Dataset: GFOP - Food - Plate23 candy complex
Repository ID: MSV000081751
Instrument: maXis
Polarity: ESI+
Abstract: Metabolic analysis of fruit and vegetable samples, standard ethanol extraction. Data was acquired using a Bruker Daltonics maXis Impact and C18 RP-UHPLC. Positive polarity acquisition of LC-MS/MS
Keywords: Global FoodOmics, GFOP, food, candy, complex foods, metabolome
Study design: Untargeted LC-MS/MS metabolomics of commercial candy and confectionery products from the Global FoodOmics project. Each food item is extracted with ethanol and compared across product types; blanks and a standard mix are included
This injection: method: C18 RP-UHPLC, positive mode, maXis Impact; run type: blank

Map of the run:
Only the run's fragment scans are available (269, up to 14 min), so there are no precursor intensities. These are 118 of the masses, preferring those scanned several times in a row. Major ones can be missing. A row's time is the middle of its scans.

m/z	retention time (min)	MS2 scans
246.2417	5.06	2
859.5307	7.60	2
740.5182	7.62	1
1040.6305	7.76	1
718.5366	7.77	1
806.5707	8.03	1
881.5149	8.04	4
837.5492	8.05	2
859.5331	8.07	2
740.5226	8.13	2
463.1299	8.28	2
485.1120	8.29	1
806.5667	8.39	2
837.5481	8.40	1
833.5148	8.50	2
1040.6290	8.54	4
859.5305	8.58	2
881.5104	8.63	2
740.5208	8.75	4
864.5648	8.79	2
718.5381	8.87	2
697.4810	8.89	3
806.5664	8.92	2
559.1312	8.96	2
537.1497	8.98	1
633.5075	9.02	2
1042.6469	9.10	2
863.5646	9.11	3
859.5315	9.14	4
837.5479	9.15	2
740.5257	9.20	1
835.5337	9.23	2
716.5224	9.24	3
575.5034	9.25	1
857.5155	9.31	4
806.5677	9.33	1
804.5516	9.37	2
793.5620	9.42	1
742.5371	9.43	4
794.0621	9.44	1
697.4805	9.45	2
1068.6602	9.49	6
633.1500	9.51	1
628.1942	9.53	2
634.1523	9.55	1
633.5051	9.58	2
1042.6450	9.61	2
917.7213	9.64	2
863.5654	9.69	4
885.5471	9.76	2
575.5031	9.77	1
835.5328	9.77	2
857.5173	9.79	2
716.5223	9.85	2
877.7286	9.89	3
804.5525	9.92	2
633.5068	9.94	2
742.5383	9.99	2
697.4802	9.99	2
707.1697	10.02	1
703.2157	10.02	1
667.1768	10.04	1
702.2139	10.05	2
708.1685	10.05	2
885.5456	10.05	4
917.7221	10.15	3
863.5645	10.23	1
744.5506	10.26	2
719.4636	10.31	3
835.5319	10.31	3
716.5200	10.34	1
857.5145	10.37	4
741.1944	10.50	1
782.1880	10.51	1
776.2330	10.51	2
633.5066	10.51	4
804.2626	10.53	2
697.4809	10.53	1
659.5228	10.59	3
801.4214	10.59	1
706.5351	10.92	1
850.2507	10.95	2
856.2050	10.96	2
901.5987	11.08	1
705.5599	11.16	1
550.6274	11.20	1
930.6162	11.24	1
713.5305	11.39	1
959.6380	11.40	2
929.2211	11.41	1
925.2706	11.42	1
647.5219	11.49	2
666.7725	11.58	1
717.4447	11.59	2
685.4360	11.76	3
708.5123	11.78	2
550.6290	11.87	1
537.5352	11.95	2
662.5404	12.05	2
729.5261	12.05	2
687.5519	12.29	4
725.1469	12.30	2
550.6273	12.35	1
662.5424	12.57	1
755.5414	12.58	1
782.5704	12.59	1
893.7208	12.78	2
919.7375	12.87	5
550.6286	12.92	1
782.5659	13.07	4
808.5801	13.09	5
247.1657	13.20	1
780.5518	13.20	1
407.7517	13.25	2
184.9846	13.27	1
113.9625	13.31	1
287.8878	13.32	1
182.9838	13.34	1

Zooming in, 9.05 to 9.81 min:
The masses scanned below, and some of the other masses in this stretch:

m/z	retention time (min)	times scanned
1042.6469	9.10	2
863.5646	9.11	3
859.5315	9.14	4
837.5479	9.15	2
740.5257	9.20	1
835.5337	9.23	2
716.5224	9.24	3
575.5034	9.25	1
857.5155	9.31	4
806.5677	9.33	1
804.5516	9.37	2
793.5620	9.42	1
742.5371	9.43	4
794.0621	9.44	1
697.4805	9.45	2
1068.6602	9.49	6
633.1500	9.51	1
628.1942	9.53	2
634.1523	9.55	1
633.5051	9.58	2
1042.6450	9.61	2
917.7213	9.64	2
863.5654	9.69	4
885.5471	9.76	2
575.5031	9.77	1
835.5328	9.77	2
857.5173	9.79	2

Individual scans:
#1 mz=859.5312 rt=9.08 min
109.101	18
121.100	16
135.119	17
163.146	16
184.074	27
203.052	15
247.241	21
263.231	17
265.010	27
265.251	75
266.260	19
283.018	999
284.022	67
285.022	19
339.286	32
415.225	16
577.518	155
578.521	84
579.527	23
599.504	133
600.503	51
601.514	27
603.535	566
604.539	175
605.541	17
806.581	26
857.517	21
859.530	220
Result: Likely formula C43H81O13P ([M+Na]+, ion C43H81NaO13P+). Estimated probability 0.95. Class: Glycerophospholipids.
Peak formulas, by exact mass: 859.530 C43H81NaO13P+ precursor; 603.535 C39H71O4+; 599.504 C39H67O4+; 283.018 C6H13NaO9P+; 265.251 C18H33O+

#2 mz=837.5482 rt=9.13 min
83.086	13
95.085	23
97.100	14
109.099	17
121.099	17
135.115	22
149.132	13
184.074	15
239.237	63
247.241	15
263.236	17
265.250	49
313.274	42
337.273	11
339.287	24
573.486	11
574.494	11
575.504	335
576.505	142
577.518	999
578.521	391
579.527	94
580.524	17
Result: Comes out with scan 1, and together they fit one molecule, C43H81O13P, as [M+Na]+ there and [M+H]+ here. So this ion is probably C43H82O13P+.
Peak formulas, by exact mass: 577.518 C37H69O4+; 575.504 C37H67O4+; 313.274 C19H37O3+; 265.250 C18H33O+; 239.237 C16H31O+

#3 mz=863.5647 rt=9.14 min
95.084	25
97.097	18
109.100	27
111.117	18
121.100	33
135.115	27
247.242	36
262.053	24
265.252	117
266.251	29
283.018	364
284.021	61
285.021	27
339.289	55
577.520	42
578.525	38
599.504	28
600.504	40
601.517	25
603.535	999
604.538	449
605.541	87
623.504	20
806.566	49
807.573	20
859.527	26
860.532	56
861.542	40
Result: Likely formula C45H83O13P ([M+H]+, ion C45H84O13P+). Estimated probability 0.81.
Peak formulas, by exact mass: 603.535 C39H71O4+; 577.520 C37H69O4+; 339.289 C21H39O3+; 265.252 C18H33O+

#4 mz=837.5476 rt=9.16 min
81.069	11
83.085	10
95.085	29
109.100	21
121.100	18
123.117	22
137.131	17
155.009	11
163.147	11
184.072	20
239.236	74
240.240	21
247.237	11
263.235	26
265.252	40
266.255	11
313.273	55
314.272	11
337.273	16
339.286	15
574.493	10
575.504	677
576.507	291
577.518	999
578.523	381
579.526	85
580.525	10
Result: Elutes with scan 1, and the two masses fit one molecule, C43H81O13P, as [M+Na]+ there and [M+H]+ here. That would make the ion C43H82O13P+.
Peak formulas, by exact mass: 577.518 C37H69O4+; 575.504 C37H67O4+; 313.273 C19H37O3+; 265.252 C18H33O+; 239.236 C16H31O+

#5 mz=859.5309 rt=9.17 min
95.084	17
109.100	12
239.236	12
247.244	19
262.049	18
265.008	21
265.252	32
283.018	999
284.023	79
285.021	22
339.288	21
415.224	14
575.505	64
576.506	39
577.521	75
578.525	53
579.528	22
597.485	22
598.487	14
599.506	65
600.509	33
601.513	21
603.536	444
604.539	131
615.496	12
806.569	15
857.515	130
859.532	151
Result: Likely formula C43H81O13P ([M+Na]+, ion C43H81NaO13P+). Estimated probability 0.95. Class: Glycerophospholipids.
Peak formulas, by exact mass: 859.532 C43H81NaO13P+ precursor; 603.536 C39H71O4+; 283.018 C6H13NaO9P+

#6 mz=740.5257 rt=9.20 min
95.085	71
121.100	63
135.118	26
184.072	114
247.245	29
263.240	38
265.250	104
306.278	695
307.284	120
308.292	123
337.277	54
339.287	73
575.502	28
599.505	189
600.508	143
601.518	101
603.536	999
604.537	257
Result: Composition C41H75NO8P+; not identified further. Estimated probability 0.98. Class: Glycerophospholipids.
Peak formulas, by exact mass: 603.536 C39H71O4+ (C2H4NO4P lost); 601.518 C39H69O4+ (C2H6NO4P lost); 600.508 C35H71NO4P+ (C6H4O4 lost); 339.287 C21H39O3+; 306.278 C20H36NO+; 265.250 C18H33O+; 184.072 C5H15NO4P+; 121.100 C9H13+; 95.085 C7H11+

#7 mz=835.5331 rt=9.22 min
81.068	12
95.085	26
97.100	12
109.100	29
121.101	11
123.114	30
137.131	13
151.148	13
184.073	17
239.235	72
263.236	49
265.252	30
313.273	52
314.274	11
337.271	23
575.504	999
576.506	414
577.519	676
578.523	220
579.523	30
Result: Tentatively the lipid PI 34:2 (C43H79O13P, [M+H]+). Estimated probability 0.63.
Peak formulas, by exact mass: 577.519 C37H69O4+; 575.504 C37H67O4+; 313.273 C19H37O3+; 263.236 C18H31O+; 239.235 C16H31O+

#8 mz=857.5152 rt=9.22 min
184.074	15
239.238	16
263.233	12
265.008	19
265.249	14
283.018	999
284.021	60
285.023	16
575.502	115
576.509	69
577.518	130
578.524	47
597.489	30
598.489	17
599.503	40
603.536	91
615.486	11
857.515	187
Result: Comes out with scan 7, and the two masses fit one molecule, C43H79O13P, as [M+H]+ there and [M+Na]+ here. The ion is then C43H79NaO13P+.
Peak formulas, by exact mass: 857.515 C43H79NaO13P+ precursor; 603.536 C39H71O4+; 599.503 C39H67O4+; 283.018 C6H13NaO9P+

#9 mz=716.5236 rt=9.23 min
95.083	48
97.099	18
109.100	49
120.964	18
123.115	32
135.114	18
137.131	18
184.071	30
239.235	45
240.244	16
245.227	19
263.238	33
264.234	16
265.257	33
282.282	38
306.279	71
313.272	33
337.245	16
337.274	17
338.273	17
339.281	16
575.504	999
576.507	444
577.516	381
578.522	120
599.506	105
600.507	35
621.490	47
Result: PE 34:2, C39H74NO8P, [M+H]+; phosphatidylethanolamine by its class-specific fragments.
Peak formulas, by exact mass: 577.516 C37H69O4+ (C2H6NO4P lost); 575.504 C37H67O4+ (C2H8NO4P lost); 306.279 C20H36NO+; 239.235 C16H31O+; 109.100 C8H13+

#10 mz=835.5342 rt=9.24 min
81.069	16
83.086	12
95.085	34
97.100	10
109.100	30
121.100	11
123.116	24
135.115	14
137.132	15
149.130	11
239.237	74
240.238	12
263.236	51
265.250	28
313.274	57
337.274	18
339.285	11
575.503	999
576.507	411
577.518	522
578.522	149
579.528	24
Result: Tentatively the lipid PI 34:2 (C43H79O13P, [M+H]+). Estimated probability 0.63.
Peak formulas, by exact mass: 577.518 C37H69O4+; 575.503 C37H67O4+; 313.274 C19H37O3+; 263.236 C18H31O+; 239.237 C16H31O+

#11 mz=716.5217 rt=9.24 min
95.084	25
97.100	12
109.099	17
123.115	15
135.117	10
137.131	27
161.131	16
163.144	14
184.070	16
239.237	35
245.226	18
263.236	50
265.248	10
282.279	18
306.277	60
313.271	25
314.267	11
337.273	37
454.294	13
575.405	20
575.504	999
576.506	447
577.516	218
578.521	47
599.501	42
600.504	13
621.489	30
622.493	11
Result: [M+H]+ of PE 34:2, C39H74NO8P (rule-based lipid annotation).
Peak formulas, by exact mass: 577.516 C37H69O4+ (C2H6NO4P lost); 575.504 C37H67O4+ (C2H8NO4P lost); 306.277 C20H36NO+; 263.236 C18H31O+

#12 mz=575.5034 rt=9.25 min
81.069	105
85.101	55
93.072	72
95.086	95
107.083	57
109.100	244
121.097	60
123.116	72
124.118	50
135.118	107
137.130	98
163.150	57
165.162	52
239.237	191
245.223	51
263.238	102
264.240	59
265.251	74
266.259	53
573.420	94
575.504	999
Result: Best ion formula, uncertain: C37H67O4+. The call may need more than this one scan. Estimated probability 0.66.
Peak formulas, by exact mass: 575.504 C37H67O4+ precursor; 265.251 C18H33O+; 239.237 C16H31O+; 123.116 C9H15+; 109.100 C8H13+; 95.086 C7H11+; 85.101 C6H13+; 81.069 C6H9+

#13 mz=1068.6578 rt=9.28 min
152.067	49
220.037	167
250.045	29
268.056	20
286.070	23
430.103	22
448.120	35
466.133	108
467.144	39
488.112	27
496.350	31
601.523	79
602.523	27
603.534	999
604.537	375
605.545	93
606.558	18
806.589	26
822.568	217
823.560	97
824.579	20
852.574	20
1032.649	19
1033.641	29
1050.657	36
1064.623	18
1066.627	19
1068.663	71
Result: Likely formula C53H98NO18P ([M+H]+, ion C53H99NO18P+). Estimated probability 0.77.
Peak formulas, by exact mass: 1068.663 C53H99NO18P+ precursor; 605.545 C39H73O4+; 603.534 C39H71O4+; 220.037 C7H11NO5P+
Ranked candidates for C53H98NO18P [M+H]+: CCCCCCCCC=CCCCCCCCC(=O)OCC(COP(=O)(O)OCCNCC1(O)OCC(O)C(OC2OC(CO)C(O)C(O)C2O)C1O)OC(=O)CCCCCCCC=CCCCCCCCC (in silico), p=0.13; none of these, p=0.87

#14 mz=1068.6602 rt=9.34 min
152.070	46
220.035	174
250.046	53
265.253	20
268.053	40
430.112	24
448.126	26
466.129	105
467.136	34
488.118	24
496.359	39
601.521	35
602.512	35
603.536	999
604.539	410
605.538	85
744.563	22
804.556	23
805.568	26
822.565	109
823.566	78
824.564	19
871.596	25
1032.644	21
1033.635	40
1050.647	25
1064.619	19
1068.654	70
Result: Likely formula C53H98NO18P ([M+H]+, ion C53H99NO18P+). Estimated probability 0.77.
Peak formulas, by exact mass: 1068.654 C53H99NO18P+ precursor; 603.536 C39H71O4+; 250.046 C8H13NO6P+; 220.035 C7H11NO5P+; 152.070 C8H10NO2+
Ranked candidates for C53H98NO18P [M+H]+: CCCCCCCCC=CCCCCCCCC(=O)OCC(COP(=O)(O)OCCNCC1(O)OCC(O)C(OC2OC(CO)C(O)C(O)C2O)C1O)OC(=O)CCCCCCCC=CCCCCCCCC (in silico), p=0.13; none of these, p=0.87

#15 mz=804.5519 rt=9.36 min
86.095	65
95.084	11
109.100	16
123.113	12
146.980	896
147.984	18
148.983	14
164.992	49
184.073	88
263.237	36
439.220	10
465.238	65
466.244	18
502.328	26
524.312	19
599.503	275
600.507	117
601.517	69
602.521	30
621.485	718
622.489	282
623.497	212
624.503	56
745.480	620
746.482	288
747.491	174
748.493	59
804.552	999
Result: Tentatively the lipid PC 36:4 (C44H80NO8P, [M+Na]+). Estimated probability 0.60.
Peak formulas, by exact mass: 804.552 C44H80NNaO8P+ precursor; 747.491 C41H73NaO8P+ (C3H7N lost); 745.480 C41H71NaO8P+ (C3H9N lost); 599.503 C39H67O4+; 164.992 C2H7NaO5P+; 146.980 C2H5NaO4P+

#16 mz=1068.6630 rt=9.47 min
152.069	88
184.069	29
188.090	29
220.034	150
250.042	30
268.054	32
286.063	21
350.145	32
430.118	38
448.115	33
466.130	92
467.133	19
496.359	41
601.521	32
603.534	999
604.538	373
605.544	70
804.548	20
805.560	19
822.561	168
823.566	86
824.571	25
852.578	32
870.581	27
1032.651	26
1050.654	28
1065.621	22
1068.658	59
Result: Likely formula C53H98NO18P ([M+H]+, ion C53H99NO18P+). This scan alone may not settle the call. Estimated probability 0.72.
Peak formulas, by exact mass: 1068.658 C53H99NO18P+ precursor; 603.534 C39H71O4+
Ranked candidates for C53H98NO18P [M+H]+: CCCCCCCCC=CCCCCCCCC(=O)OCC(COP(=O)(O)OCCNCC1(O)OCC(O)C(OC2OC(CO)C(O)C(O)C2O)C1O)OC(=O)CCCCCCCC=CCCCCCCCC (in silico), p=0.10; none of these, p=0.90

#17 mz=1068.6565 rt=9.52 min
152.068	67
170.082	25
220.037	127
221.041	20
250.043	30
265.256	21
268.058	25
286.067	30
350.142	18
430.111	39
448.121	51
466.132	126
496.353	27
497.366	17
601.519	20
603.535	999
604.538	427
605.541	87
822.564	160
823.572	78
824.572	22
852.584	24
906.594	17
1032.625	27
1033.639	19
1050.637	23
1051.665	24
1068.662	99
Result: Likely formula C53H98NO18P ([M+H]+, ion C53H99NO18P+). Estimated probability 0.77.
Peak formulas, by exact mass: 1068.662 C53H99NO18P+ precursor; 822.564 C39H85NO14P+; 603.535 C39H71O4+; 220.037 C7H11NO5P+
Ranked candidates for C53H98NO18P [M+H]+: CCCCCCCCC=CCCCCCCCC(=O)OCC(COP(=O)(O)OCCNCC1(O)OCC(O)C(OC2OC(CO)C(O)C(O)C2O)C1O)OC(=O)CCCCCCCC=CCCCCCCCC (in silico), p=0.13; none of these, p=0.87

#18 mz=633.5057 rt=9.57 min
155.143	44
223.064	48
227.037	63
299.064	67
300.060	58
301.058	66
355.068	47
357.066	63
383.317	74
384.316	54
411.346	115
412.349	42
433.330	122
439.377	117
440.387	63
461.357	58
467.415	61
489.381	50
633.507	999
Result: Best ion formula, uncertain: C37H70NaO6+. This scan alone may not settle the call.

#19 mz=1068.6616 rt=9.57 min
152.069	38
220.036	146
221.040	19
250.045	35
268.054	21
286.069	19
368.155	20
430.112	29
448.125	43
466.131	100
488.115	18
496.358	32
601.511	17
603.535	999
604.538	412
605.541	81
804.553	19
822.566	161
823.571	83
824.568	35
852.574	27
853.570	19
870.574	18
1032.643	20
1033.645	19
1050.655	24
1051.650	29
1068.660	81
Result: Likely formula C53H98NO18P ([M+H]+, ion C53H99NO18P+). Estimated probability 0.77.
Peak formulas, by exact mass: 1068.660 C53H99NO18P+ precursor; 603.535 C39H71O4+; 220.036 C7H11NO5P+
Ranked candidates for C53H98NO18P [M+H]+: CCCCCCCCC=CCCCCCCCC(=O)OCC(COP(=O)(O)OCCNCC1(O)OCC(O)C(OC2OC(CO)C(O)C(O)C2O)C1O)OC(=O)CCCCCCCC=CCCCCCCCC (in silico), p=0.13; none of these, p=0.87

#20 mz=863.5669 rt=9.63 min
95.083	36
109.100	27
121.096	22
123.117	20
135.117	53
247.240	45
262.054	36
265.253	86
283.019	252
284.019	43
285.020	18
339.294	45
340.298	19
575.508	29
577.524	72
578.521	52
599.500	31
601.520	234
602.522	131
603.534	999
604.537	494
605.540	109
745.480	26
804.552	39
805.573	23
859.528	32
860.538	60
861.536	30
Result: Likely formula C45H83O13P ([M+H]+, ion C45H84O13P+). Estimated probability 0.80.
Peak formulas, by exact mass: 603.534 C39H71O4+; 602.522 C39H70O4+•; 601.520 C39H69O4+; 283.019 C8H12O9P+; 265.253 C18H33O+; 247.240 C18H31+; 135.117 C10H15+

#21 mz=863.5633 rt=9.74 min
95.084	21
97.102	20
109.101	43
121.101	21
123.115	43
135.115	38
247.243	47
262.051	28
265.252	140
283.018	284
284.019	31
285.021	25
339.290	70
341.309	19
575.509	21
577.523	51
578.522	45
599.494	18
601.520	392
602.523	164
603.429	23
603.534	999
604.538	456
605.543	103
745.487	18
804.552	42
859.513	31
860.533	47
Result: Likely formula C45H83O13P ([M+H]+, ion C45H84O13P+). Estimated probability 0.80.
Peak formulas, by exact mass: 603.534 C39H71O4+; 601.520 C39H69O4+; 339.290 C21H39O3+; 265.252 C18H33O+; 247.243 C18H31+; 109.101 C8H13+

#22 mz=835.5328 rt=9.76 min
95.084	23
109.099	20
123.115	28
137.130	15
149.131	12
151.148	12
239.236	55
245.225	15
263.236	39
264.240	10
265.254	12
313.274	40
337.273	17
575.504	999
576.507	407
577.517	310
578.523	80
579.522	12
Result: Tentatively the lipid PI 34:2 (C43H79O13P, [M+H]+). Estimated probability 0.64.
Peak formulas, by exact mass: 577.517 C37H69O4+; 575.504 C37H67O4+; 313.274 C19H37O3+; 239.236 C16H31O+

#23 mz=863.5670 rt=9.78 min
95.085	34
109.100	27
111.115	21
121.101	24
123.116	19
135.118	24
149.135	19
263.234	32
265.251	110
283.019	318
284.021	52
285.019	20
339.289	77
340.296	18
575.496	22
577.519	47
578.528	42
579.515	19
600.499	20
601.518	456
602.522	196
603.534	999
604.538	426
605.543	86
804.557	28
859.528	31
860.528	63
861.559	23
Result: Likely formula C45H83O13P ([M+H]+, ion C45H84O13P+). Estimated probability 0.79.
Peak formulas, by exact mass: 603.534 C39H71O4+; 601.518 C39H69O4+; 577.519 C37H69O4+; 339.289 C21H39O3+; 283.019 C8H12O9P+; 265.251 C18H33O+

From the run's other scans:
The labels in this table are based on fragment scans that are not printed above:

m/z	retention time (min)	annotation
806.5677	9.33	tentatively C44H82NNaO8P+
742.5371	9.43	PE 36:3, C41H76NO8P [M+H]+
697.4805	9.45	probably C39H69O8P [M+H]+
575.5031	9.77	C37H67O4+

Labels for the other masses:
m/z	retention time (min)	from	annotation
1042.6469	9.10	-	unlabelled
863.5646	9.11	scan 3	probably C45H83O13P [M+H]+
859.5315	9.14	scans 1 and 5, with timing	probably [M+Na]+ of the molecule that gives 837.5479 (C43H81O13P)
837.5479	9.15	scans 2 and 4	probably C43H81O13P [M+H]+
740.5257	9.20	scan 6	C41H75NO8P+
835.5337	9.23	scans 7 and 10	tentatively PI 34:2, C43H79O13P [M+H]+
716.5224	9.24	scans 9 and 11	PE 34:2, C39H74NO8P [M+H]+
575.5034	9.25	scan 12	tentatively C37H67O4+
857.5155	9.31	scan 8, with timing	probably [M+Na]+ of the molecule that gives 835.5337 (tentatively PI 34:2)
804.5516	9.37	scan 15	tentatively PC 36:4, C44H80NO8P [M+Na]+
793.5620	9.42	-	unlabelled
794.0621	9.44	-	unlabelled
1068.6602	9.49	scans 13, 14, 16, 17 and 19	probably C53H98NO18P [M+H]+
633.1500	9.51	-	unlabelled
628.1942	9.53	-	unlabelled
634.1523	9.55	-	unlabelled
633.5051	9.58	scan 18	tentatively C37H70NaO6+
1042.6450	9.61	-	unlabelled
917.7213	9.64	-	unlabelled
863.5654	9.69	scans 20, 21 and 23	probably C45H83O13P [M+H]+
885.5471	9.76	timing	probably [M+Na]+ of the molecule that gives 863.5654 (C45H83O13P)
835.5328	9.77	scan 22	tentatively PI 34:2, C43H79O13P [M+H]+
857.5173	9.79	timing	probably [M+Na]+ of the molecule that gives 835.5328 (tentatively PI 34:2)

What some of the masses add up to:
- At 9.15 min, 2 masses probably come from one molecule, C43H81O13P: 837.5479 [M+H]+ and 859.5315 [M+Na]+.
- At 9.23 min, 2 masses probably come from one molecule, tentatively PI 34:2 (C43H79O13P): 835.5337 [M+H]+ and 857.5155 [M+Na]+.
- At 9.69 min, 2 masses probably come from one molecule, C45H83O13P: 863.5654 [M+H]+ and 885.5471 [M+Na]+.
- At 9.77 min, 2 masses probably come from one molecule, tentatively PI 34:2 (C43H79O13P): 835.5328 [M+H]+ and 857.5173 [M+Na]+.